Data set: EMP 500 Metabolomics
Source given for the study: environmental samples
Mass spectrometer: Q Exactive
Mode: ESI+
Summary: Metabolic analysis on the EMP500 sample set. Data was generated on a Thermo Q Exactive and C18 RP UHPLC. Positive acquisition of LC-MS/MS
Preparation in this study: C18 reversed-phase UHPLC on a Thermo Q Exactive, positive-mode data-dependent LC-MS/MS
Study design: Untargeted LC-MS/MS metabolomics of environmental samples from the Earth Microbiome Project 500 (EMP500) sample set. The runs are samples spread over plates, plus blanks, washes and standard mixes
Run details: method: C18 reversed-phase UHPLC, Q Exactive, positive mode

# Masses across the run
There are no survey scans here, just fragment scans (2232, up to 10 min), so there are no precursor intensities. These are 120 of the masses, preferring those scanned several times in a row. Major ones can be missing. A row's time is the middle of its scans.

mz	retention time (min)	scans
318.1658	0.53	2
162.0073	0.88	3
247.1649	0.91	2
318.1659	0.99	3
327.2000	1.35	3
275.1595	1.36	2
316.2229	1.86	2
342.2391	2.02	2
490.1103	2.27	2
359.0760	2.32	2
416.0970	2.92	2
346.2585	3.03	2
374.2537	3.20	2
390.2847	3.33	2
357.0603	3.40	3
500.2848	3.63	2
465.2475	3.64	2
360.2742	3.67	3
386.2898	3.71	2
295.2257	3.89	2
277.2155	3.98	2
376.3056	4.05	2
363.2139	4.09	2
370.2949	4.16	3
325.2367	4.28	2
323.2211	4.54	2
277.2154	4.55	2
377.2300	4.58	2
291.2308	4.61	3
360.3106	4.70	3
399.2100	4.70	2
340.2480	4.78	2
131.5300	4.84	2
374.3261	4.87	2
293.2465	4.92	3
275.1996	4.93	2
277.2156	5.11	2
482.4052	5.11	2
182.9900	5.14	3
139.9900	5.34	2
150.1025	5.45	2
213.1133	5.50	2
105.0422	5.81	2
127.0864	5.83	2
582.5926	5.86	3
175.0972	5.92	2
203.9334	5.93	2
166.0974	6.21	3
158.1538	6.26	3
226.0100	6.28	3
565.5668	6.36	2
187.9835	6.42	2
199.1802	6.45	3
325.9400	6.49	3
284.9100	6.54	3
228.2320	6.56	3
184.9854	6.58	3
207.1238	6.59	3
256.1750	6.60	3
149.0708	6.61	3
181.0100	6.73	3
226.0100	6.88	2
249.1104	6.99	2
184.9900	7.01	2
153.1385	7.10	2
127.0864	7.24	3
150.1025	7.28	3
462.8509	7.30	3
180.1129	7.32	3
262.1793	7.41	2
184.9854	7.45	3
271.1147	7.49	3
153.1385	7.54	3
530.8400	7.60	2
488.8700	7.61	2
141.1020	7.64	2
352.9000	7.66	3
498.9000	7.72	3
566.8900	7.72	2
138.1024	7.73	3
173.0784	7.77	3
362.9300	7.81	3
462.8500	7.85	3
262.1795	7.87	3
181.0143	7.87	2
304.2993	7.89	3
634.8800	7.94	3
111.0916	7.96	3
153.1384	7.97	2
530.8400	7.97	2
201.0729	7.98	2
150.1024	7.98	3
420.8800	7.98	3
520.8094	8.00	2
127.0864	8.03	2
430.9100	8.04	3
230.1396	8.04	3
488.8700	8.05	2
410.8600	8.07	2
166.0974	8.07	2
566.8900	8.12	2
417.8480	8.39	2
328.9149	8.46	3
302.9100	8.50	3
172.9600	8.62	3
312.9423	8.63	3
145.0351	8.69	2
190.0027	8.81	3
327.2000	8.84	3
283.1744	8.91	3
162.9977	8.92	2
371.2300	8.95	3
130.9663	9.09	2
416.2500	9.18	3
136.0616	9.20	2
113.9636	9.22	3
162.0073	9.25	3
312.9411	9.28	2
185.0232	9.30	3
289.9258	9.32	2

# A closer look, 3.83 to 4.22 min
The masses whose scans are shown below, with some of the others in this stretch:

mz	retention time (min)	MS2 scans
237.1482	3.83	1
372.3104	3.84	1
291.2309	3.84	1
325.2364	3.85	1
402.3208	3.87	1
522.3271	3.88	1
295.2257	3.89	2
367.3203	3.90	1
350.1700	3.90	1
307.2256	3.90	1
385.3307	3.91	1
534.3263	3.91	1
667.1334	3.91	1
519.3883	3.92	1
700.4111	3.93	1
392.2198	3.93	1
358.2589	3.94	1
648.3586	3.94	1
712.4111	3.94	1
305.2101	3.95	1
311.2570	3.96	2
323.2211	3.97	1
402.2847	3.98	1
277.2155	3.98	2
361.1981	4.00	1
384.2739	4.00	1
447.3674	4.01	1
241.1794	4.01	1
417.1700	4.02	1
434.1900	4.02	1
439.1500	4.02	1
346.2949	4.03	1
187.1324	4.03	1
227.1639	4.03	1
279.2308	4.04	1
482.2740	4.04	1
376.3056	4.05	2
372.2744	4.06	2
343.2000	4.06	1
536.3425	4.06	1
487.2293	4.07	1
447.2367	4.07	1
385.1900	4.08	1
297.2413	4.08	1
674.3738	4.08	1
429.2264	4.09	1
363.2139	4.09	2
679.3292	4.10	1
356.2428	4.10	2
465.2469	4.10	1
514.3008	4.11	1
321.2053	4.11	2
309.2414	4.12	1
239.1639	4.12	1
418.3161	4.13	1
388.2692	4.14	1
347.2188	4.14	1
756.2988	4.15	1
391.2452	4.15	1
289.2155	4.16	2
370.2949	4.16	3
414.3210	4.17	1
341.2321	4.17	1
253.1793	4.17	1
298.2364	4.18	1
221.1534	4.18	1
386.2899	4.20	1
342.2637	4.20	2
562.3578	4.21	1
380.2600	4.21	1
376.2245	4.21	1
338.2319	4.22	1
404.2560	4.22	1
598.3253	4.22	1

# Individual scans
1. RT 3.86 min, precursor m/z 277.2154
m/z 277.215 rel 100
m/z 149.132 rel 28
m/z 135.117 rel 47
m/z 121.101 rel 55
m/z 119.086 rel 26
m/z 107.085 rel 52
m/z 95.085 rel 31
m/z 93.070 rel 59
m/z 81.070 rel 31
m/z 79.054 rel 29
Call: Ion formula C18H29O2+; adduct and structure open. (p = 1.00).
Peak assignments:
79.054 C6H7+
81.070 C6H9+
93.070 C7H9+
95.085 C7H11+
107.085 C8H11+
119.086 C9H11+
121.101 C9H13+
135.117 C10H15+
149.132 C11H17+
277.215 precursor

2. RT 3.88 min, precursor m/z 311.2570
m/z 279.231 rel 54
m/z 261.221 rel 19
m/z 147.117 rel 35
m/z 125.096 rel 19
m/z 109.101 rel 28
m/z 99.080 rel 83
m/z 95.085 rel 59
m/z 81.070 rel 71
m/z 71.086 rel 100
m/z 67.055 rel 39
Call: Ion formula C19H35O3+; adduct and structure open. (p = 1.00). Likely class: Fatty Acyls.
Peak assignments:
67.055 C5H7+
71.086 C5H11+
81.070 C6H9+
95.085 C7H11+
99.080 C6H11O+
109.101 C8H13+
125.096 C8H13O+
147.117 C11H15+
261.221 C18H29O+
279.231 C18H31O2+ (CH4O lost)

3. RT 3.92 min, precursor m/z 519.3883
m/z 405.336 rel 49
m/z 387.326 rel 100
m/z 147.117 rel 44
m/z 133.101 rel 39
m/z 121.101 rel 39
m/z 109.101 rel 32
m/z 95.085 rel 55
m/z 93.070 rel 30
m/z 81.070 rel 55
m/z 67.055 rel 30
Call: Candidate ion formulas, none certain: C28H55O8+, score 0.53. If right, neutral C28H54O8, [M+H]+. Under C28H55O8+: peaks explained: 405.336 C26H45O3+, 387.326 C26H43O2+, 147.117 C11H15+, 133.101 C10H13+, 121.101 C9H13+, 109.101 C8H13+, 95.085 C7H11+, 93.070 C7H9+, 81.070 C6H9+, 67.055 C5H7+.

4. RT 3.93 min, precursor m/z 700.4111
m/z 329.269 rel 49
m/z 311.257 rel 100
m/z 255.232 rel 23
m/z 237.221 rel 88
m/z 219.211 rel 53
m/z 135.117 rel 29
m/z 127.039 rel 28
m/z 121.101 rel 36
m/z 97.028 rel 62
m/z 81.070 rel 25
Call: Small ions: 135.117 C10H15+, 121.101 C9H13+, 81.070 C6H9+. Candidate ion formulas, none certain: C32H62NO15+, score 0.11.

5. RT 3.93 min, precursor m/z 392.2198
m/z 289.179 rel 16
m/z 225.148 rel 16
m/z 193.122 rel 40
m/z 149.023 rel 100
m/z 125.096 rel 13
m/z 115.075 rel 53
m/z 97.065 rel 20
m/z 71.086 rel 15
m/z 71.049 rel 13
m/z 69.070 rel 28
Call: Small ions: 71.086 C5H11+, 69.070 C5H9+. Candidate ion formulas, none certain: C25H30NO3+, score 0.23.

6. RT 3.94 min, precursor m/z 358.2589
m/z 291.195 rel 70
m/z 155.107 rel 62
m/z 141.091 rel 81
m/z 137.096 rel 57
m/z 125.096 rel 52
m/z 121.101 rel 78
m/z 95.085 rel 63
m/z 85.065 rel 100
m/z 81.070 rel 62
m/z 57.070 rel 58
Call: Ion C19H36NO5+, likely [M+NH4]+ of C19H32O5; structure open. (p = 0.97).
Peak assignments:
57.070 C4H9+
81.070 C6H9+
85.065 C5H9O+
95.085 C7H11+
121.101 C9H13+
125.096 C8H13O+
137.096 C9H13O+
141.091 C8H13O2+
155.107 C9H15O2+
291.195 C18H27O3+

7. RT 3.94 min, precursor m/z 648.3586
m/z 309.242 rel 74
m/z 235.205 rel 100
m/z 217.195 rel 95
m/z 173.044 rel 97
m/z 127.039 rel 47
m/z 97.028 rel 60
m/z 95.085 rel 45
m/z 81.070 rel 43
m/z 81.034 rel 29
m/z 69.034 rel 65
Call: Ion C31H54NO13+, likely [M+NH4]+ of C31H50O13; structure open. (p = 0.81).
Peak assignments:
69.034 C4H5O+
81.034 C5H5O+
81.070 C6H9+
95.085 C7H11+
97.028 C5H5O2+
127.039 C6H7O3+
173.044 C7H9O5+
217.195 C16H25+
235.205 C16H27O+
309.242 C19H33O3+

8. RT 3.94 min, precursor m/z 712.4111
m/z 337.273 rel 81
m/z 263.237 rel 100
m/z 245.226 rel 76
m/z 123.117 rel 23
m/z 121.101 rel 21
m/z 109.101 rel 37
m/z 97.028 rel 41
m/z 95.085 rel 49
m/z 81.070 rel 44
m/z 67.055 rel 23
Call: Small ions: 123.117 C9H15+, 121.101 C9H13+, 109.101 C8H13+, 95.085 C7H11+, 81.070 C6H9+, 67.055 C5H7+. Candidate ion formulas, none certain: C33H62NO15+, score 0.24.

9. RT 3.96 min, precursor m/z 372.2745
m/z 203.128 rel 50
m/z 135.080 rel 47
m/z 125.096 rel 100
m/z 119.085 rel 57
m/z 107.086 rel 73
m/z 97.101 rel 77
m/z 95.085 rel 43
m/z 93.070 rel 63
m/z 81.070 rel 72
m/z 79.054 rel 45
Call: Ion formula C20H38NO5+; adduct and structure open. This scan alone may not settle the call. (p = 0.92).
Peak assignments:
79.054 C6H7+
81.070 C6H9+
93.070 C7H9+
95.085 C7H11+
97.101 C7H13+
107.086 C8H11+
119.085 C9H11+
125.096 C8H13O+
135.080 C9H11O+
203.128 C10H19O4+

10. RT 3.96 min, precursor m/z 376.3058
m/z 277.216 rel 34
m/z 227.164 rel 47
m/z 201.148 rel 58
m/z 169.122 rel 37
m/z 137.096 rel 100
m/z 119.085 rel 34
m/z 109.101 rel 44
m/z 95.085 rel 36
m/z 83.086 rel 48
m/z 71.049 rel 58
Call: Ion C20H42NO5+, likely [M+NH4]+ of C20H38O5; structure open. This scan alone may not settle the call. (p = 0.73).
Peak assignments:
71.049 C4H7O+
83.086 C6H11+
95.085 C7H11+
109.101 C8H13+
119.085 C9H11+
137.096 C9H13O+
169.122 C10H17O2+
201.148 C11H21O3+
277.216 C18H29O2+

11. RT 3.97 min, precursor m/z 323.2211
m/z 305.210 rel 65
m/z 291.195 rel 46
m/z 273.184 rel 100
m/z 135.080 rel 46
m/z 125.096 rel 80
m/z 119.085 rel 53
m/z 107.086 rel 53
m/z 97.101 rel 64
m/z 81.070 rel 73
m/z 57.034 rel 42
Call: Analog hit: FA 18:3;O2 | [M+H-H2O]+ | delta +30.0106 | +CH2O. Ion formula C19H31O4+. The link is tentative.
Peak assignments:
57.034 C3H5O+
81.070 C6H9+
97.101 C7H13+
107.086 C8H11+
119.085 C9H11+
125.096 C8H13O+
135.080 C9H11O+
305.210 C19H29O3+ (H2O lost)

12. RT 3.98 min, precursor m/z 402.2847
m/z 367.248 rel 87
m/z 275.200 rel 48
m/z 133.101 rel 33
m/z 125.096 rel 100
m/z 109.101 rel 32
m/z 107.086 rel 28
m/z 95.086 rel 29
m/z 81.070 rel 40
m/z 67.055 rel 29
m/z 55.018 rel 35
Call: Ion C21H40NO6+, likely [M+NH4]+ of C21H36O6; structure open. (p = 0.75).
Peak assignments:
55.018 C3H3O+
67.055 C5H7+
81.070 C6H9+
95.086 C7H11+
107.086 C8H11+
109.101 C8H13+
125.096 C8H13O+
133.101 C10H13+
275.200 C18H27O2+
367.248 C21H35O5+ (H2O + NH3 lost)

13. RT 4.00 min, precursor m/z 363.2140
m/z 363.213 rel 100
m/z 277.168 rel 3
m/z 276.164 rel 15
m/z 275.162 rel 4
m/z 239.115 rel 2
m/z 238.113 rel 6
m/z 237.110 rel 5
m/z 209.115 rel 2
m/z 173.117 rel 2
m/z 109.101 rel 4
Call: Small ions: 109.101 C8H13+.

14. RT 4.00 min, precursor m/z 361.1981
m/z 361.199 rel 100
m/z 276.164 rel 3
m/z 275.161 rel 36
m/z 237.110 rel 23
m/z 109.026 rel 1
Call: Ion C19H30NaO5+, likely [M+Na]+ of C19H30O5; structure open. (p = 0.97).
Peak assignments:
237.110 C11H18NaO4+
275.161 C15H24NaO3+ (C4H6O2 lost)
361.199 precursor

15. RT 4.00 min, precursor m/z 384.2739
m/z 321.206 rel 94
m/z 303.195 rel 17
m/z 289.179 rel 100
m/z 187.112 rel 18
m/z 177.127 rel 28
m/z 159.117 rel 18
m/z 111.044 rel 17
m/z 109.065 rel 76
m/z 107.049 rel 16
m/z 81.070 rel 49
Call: Ion C21H38NO5+, likely [M+NH4]+ of C21H34O5; structure open. (p = 0.92).
Peak assignments:
81.070 C6H9+
107.049 C7H7O+
109.065 C7H9O+
111.044 C6H7O2+
159.117 C12H15+
177.127 C12H17O+
187.112 C13H15O+
289.179 C18H25O3+
303.195 C19H27O3+
321.206 C19H29O4+

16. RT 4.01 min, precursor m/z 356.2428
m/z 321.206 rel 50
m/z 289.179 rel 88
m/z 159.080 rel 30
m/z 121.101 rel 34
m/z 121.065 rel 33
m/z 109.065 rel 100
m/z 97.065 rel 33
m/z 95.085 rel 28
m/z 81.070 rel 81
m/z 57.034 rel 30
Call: Ion C19H34NO5+, likely [M+NH4]+ of C19H30O5; structure open. (p = 0.99).
Peak assignments:
57.034 C3H5O+
81.070 C6H9+
95.085 C7H11+
97.065 C6H9O+
109.065 C7H9O+
121.065 C8H9O+
121.101 C9H13+
159.080 C11H11O+
289.179 C18H25O3+
321.206 C19H29O4+ (H2O + NH3 lost)

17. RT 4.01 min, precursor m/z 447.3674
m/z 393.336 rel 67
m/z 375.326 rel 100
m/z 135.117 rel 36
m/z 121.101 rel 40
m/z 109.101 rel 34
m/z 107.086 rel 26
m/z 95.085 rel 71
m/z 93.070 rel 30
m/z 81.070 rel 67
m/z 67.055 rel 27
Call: Ion C25H51O6+, likely [M+H]+ of C25H50O6; structure open. This scan alone may not settle the call. (p = 0.81).
Peak assignments:
67.055 C5H7+
81.070 C6H9+
93.070 C7H9+
95.085 C7H11+
107.086 C8H11+
109.101 C8H13+
121.101 C9H13+
135.117 C10H15+
375.326 C25H43O2+
393.336 C25H45O3+ (3 H2O lost)

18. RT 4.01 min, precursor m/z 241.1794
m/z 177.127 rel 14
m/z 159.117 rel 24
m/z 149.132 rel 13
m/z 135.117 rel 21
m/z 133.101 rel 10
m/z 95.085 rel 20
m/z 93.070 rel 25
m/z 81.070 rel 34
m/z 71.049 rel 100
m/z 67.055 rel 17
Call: Ion C14H25O3+, likely [M+H]+ of C14H24O3; structure open. (p = 0.87).
Ranked candidates for C14H24O3 [M+H]+:
0.17 methyl 12-methoxydodeca-9,11-dienoate, COC=CC=CCCCCCCCC(=O)OC
0.83 none of these
Peak assignments:
67.055 C5H7+
71.049 C4H7O+
81.070 C6H9+
93.070 C7H9+
95.085 C7H11+
135.117 C10H15+
149.132 C11H17+ (C3H8O3 lost)
159.117 C12H15+
177.127 C12H17O+

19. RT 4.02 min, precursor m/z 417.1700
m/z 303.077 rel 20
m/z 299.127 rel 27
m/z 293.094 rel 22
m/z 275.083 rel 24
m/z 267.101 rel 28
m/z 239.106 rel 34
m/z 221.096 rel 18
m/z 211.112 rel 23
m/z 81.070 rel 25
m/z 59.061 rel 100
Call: Small ions: 81.070 C6H9+, 59.061 C2H7N2+.

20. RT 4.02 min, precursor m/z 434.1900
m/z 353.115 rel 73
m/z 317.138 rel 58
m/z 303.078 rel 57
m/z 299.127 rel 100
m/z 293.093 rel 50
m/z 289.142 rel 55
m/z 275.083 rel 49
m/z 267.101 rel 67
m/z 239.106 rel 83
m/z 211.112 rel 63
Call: Candidate ion formulas, none certain: C21H28N3O7+, score 0.58. If right, neutral C21H27N3O7, [M+H]+. Under C21H28N3O7+: assigned product ions: 353.115 C19H17N2O5+, 317.138 C18H21O5+, 303.078 C18H11N2O3+, 299.127 C18H19O4+, 267.101 C17H15O3+, 239.106 C16H15O2+, 211.112 C15H15O+.

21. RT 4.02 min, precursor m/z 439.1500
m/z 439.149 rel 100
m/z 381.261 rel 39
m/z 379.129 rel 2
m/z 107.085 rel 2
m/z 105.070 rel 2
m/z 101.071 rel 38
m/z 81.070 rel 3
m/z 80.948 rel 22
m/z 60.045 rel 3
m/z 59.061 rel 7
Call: Small ions: 107.085 C8H11+, 105.070 C8H9+, 101.071 C4H9N2O+, 81.070 C6H9+, 60.045 C2H6NO+, 59.061 C2H7N2+.

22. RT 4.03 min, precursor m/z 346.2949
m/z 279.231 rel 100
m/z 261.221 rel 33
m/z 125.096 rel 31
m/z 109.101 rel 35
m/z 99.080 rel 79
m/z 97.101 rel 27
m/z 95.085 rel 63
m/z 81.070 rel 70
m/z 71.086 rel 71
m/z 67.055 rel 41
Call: A weak lead: FA 19:1;O2, C19H36O4, [M+NH4]+. (p = 0.68).
Peak assignments:
67.055 C5H7+
71.086 C5H11+
81.070 C6H9+
95.085 C7H11+
97.101 C7H13+
99.080 C6H11O+
109.101 C8H13+
125.096 C8H13O+
261.221 C18H29O+
279.231 C18H31O2+

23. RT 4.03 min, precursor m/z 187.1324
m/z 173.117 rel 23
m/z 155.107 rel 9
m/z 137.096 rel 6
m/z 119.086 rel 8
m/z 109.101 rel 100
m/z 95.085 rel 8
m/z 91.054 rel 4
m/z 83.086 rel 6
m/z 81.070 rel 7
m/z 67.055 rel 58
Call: Ion C10H19O3+, likely [M+H]+ of C10H18O3; structure open. (p = 0.99).
Ranked candidates for C10H18O3 [M+H]+:
0.33 Methyl 9-oxononanoate, COC(=O)CCCCCCCC=O
0.67 none of these
Peak assignments:
67.055 C5H7+
81.070 C6H9+
83.086 C6H11+
91.054 C7H7+
95.085 C7H11+ (C3H8O3 lost)
109.101 C8H13+ (C2H6O3 lost)
119.086 C9H11+
137.096 C9H13O+
155.107 C9H15O2+ (CH4O lost)
173.117 C9H17O3+ (CH2 lost)

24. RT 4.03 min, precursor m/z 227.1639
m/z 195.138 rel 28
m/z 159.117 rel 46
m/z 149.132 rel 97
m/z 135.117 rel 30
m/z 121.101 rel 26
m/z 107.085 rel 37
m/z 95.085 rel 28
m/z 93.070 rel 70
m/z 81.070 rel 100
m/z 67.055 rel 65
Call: Level 3: related to the [M+H-H2O]+ ion of Dodecanedioic acid, O=C(O)CCCCCCCCCCC(=O)O, with +CH2 (+14.0157 Da). Ion formula C13H23O3+. Most simply one more CH2 (methylated form or homolog), position undetermined. Treat the relationship as a lead only.
Peak assignments:
67.055 C5H7+
81.070 C6H9+
93.070 C7H9+
95.085 C7H11+
107.085 C8H11+
121.101 C9H13+
135.117 C10H15+ (C3H8O3 lost)
149.132 C11H17+ (C2H6O3 lost)
159.117 C12H15+

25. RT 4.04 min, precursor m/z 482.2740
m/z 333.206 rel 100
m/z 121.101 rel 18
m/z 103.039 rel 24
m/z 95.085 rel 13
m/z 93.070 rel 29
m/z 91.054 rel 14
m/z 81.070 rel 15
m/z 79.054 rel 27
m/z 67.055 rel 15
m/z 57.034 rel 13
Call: Ion C25H40NO8+, likely [M+NH4]+ of C25H36O8; structure open. (p = 0.82).
Peak assignments:
57.034 C3H5O+
67.055 C5H7+
79.054 C6H7+
81.070 C6H9+
91.054 C7H7+
93.070 C7H9+
95.085 C7H11+
103.039 C4H7O3+
121.101 C9H13+
333.206 C20H29O4+

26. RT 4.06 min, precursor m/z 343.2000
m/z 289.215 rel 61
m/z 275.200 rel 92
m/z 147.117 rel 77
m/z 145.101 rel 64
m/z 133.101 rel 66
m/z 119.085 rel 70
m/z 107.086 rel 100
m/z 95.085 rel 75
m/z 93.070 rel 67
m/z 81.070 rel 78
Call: Small ions: 147.117 C11H15+, 145.101 C11H13+, 133.101 C10H13+, 119.085 C9H11+, 107.086 C8H11+, 95.085 C7H11+, 93.070 C7H9+, 81.070 C6H9+. Candidate ion formulas, none certain: C20H27N2O3+, score 0.25.

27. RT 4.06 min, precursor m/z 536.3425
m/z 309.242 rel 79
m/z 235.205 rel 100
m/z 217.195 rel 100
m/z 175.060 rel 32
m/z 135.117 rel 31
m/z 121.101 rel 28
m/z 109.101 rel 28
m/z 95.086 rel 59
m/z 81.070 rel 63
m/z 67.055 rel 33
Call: Small ions: 135.117 C10H15+, 121.101 C9H13+, 109.101 C8H13+, 95.086 C7H11+, 81.070 C6H9+, 67.055 C5H7+. Candidate ion formulas, none certain: C26H50NO10+, score 0.43.

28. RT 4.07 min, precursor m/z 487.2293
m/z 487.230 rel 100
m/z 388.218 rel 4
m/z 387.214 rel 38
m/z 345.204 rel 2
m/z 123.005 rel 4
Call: Appears at about the same time as scan 25, and the two masses fit one molecule, C25H36O8, as [M+NH4]+ there and [M+Na]+ here. So this ion is probably C25H36NaO8+.
Peak assignments:
123.005 C4H4NaO3+
487.230 precursor

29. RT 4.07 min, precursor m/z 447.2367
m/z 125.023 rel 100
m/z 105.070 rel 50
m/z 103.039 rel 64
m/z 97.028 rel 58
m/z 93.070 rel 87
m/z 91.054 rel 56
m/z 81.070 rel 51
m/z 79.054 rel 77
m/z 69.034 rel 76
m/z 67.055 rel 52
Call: Ion formula C25H35O7+; adduct and structure open. (p = 1.00).
Peak assignments:
67.055 C5H7+
69.034 C4H5O+
79.054 C6H7+
81.070 C6H9+
91.054 C7H7+
93.070 C7H9+
97.028 C5H5O2+
103.039 C4H7O3+
105.070 C8H9+
125.023 C6H5O3+

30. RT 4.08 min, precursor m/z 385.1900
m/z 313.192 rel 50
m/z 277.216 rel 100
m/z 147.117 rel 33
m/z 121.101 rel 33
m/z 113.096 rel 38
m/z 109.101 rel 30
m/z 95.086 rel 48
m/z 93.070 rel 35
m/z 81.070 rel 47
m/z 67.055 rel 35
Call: Small ions: 147.117 C11H15+, 121.101 C9H13+, 109.101 C8H13+, 95.086 C7H11+, 93.070 C7H9+, 81.070 C6H9+, 67.055 C5H7+. Candidate ion formulas, none certain: C23H30O3P+, score 0.10.

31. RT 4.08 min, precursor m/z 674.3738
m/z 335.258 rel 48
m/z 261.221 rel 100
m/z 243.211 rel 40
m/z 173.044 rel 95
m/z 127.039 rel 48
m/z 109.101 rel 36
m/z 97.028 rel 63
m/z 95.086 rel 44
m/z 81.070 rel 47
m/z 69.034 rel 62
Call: Ion C33H56NO13+, likely [M+NH4]+ of C33H52O13; structure open. (p = 0.88).
Peak assignments:
69.034 C4H5O+
81.070 C6H9+
95.086 C7H11+
97.028 C5H5O2+
109.101 C8H13+
127.039 C6H7O3+
173.044 C7H9O5+
243.211 C18H27+
261.221 C18H29O+
335.258 C21H35O3+

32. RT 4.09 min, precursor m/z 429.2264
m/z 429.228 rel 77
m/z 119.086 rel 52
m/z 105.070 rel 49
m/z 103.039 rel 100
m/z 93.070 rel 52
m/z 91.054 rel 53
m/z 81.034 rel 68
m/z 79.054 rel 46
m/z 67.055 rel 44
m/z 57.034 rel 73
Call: Ion formula C25H33O6+; adduct and structure open. (p = 0.98).
Peak assignments:
57.034 C3H5O+
67.055 C5H7+
79.054 C6H7+
81.034 C5H5O+
91.054 C7H7+
93.070 C7H9+
103.039 C4H7O3+
105.070 C8H9+
119.086 C9H11+
429.228 precursor

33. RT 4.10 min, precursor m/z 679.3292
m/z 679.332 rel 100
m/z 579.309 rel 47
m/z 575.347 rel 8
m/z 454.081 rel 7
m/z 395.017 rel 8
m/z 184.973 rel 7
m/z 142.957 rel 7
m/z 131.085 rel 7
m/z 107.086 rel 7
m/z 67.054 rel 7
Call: Comes out with scan 31, and together they fit one molecule, C33H52O13, as [M+NH4]+ there and [M+Na]+ here. So this ion is probably C33H52NaO13+.

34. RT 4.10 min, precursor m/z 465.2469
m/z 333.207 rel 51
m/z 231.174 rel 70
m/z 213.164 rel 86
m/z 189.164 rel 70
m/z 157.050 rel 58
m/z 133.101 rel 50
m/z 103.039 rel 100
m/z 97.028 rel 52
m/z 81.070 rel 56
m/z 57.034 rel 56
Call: Elutes with scan 25, and the two masses fit one molecule, C25H36O8, as [M+NH4]+ there and [M+H]+ here. That would make the ion C25H37O8+.
Peak assignments:
57.034 C3H5O+
81.070 C6H9+
97.028 C5H5O2+
103.039 C4H7O3+
133.101 C10H13+
157.050 C7H9O4+
189.164 C14H21+
213.164 C16H21+
231.174 C16H23O+
333.207 C20H29O4+

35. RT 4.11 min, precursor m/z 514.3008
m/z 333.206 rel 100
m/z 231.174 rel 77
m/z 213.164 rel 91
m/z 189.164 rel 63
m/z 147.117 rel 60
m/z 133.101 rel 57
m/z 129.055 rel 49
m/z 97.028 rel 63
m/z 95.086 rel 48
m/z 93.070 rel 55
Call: Small ions: 147.117 C11H15+, 133.101 C10H13+, 95.086 C7H11+, 93.070 C7H9+. Candidate ion formulas, none certain: C26H44NO9+, score 0.46.

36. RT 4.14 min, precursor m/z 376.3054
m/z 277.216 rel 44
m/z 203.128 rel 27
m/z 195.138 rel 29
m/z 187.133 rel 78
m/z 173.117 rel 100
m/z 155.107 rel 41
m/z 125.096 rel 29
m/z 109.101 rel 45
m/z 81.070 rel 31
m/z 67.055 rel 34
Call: Ion C20H42NO5+, likely [M+NH4]+ of C20H38O5; structure open. (p = 0.96). Likely class: Fatty Acyls.
Peak assignments:
67.055 C5H7+
81.070 C6H9+
109.101 C8H13+
125.096 C8H13O+
155.107 C9H15O2+
173.117 C9H17O3+
187.133 C10H19O3+
195.138 C12H19O2+
203.128 C10H19O4+
277.216 C18H29O2+

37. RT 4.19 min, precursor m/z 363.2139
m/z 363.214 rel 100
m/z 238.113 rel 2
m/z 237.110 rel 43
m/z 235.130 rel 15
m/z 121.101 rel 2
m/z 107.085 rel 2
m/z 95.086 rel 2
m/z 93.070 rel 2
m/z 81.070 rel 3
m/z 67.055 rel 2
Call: Ion C19H32NaO5+, likely [M+Na]+ of C19H32O5; structure open. (p = 0.82).
Peak assignments:
67.055 C5H7+
81.070 C6H9+
93.070 C7H9+
95.086 C7H11+
107.085 C8H11+
235.130 C12H20NaO3+
237.110 C11H18NaO4+
363.214 precursor

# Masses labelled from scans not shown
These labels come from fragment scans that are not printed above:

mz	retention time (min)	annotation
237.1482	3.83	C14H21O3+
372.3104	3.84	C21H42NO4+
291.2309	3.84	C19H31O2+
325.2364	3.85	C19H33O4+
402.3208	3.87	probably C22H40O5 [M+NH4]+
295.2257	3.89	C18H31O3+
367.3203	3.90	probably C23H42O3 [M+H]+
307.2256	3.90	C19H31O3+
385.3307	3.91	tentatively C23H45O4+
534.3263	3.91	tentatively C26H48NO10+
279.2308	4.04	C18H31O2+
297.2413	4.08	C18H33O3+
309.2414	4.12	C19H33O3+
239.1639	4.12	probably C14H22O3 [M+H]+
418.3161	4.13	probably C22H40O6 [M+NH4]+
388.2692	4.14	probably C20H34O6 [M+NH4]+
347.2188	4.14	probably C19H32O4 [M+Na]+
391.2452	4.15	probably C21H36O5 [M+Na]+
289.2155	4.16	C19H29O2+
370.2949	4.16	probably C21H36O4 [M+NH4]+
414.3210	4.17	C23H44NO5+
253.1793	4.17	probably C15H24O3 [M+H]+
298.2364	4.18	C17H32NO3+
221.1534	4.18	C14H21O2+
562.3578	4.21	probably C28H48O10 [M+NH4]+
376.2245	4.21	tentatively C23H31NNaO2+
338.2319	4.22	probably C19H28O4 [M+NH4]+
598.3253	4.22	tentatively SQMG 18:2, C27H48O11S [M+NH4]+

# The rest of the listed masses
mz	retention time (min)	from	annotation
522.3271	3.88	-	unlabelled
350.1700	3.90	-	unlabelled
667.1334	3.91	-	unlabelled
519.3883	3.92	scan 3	unlabelled
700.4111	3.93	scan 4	unlabelled
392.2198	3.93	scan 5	unlabelled
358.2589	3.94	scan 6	probably C19H32O5 [M+NH4]+
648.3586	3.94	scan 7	probably C31H50O13 [M+NH4]+
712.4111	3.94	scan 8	unlabelled
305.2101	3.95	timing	probably [M+H-2H2O]+ of the molecule that gives 358.2589 (C19H32O5)
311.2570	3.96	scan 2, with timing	probably [M+H-H2O]+ of the molecule that gives 346.2949 (tentatively FA 19:1;O2)
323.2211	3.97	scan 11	C19H31O4+
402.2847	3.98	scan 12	probably C21H36O6 [M+NH4]+
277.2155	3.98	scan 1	C18H29O2+
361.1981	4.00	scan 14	probably C19H30O5 [M+Na]+
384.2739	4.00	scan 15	probably C21H34O5 [M+NH4]+
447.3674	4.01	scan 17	probably C25H50O6 [M+H]+
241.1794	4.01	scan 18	probably C14H24O3 [M+H]+
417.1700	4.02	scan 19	unlabelled
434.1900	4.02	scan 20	unlabelled
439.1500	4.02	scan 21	unlabelled
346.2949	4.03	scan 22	tentatively FA 19:1;O2, C19H36O4 [M+NH4]+
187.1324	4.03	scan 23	probably C10H18O3 [M+H]+
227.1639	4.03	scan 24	C13H23O3+
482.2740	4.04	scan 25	probably C25H36O8 [M+NH4]+
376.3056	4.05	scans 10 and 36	probably C20H38O5 [M+NH4]+
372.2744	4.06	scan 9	probably C20H38NO5+
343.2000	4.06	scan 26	unlabelled
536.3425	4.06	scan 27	unlabelled
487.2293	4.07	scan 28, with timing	probably [M+Na]+ of the molecule that gives 482.2740 (C25H36O8)
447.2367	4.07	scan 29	C25H35O7+
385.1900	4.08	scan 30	unlabelled
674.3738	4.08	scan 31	probably C33H52O13 [M+NH4]+
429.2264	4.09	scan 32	C25H33O6+
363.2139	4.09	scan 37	probably C19H32O5 [M+Na]+
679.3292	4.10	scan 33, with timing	probably [M+Na]+ of the molecule that gives 674.3738 (C33H52O13)
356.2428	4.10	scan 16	probably C19H30O5 [M+NH4]+
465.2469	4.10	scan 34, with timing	probably [M+H]+ of the molecule that gives 482.2740 (C25H36O8)
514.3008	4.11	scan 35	unlabelled
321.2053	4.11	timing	probably [M+H-H2O]+ of the molecule that gives 356.2428 (C19H30O5)
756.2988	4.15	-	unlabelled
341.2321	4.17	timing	probably [M+H]+ of the molecule that gives 363.2139 (C19H32O5)
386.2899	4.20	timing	probably [M+NH4]+ of the molecule that gives 391.2452 (C21H36O5)
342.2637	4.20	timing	probably [M+NH4]+ of the molecule that gives 347.2188 (C19H32O4)
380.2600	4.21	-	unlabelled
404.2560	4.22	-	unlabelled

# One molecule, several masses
- At 3.94 min, 2 masses probably come from one molecule, C19H32O5: 358.2589 [M+NH4]+ and 305.2101 [M+H-2H2O]+.
- At 4.03 min, 2 masses probably come from one molecule, tentatively FA 19:1;O2 (C19H36O4): 346.2949 [M+NH4]+ and 311.2570 [M+H-H2O]+.
- At 4.04 min, 3 masses probably come from one molecule, C25H36O8: 482.2740 [M+NH4]+, 465.2469 [M+H]+ and 487.2293 [M+Na]+.
- At 4.08 min, 2 masses probably come from one molecule, C33H52O13: 674.3738 [M+NH4]+ and 679.3292 [M+Na]+.
- At 4.09 min, 2 masses probably come from one molecule, C19H32O5: 363.2139 [M+Na]+ and 341.2321 [M+H]+.
- At 4.10 min, 2 masses probably come from one molecule, C19H30O5: 356.2428 [M+NH4]+ and 321.2053 [M+H-H2O]+.
- At 4.14 min, 2 masses probably come from one molecule, C19H32O4: 347.2188 [M+Na]+ and 342.2637 [M+NH4]+.
- At 4.15 min, 2 masses probably come from one molecule, C21H36O5: 391.2452 [M+Na]+ and 386.2899 [M+NH4]+.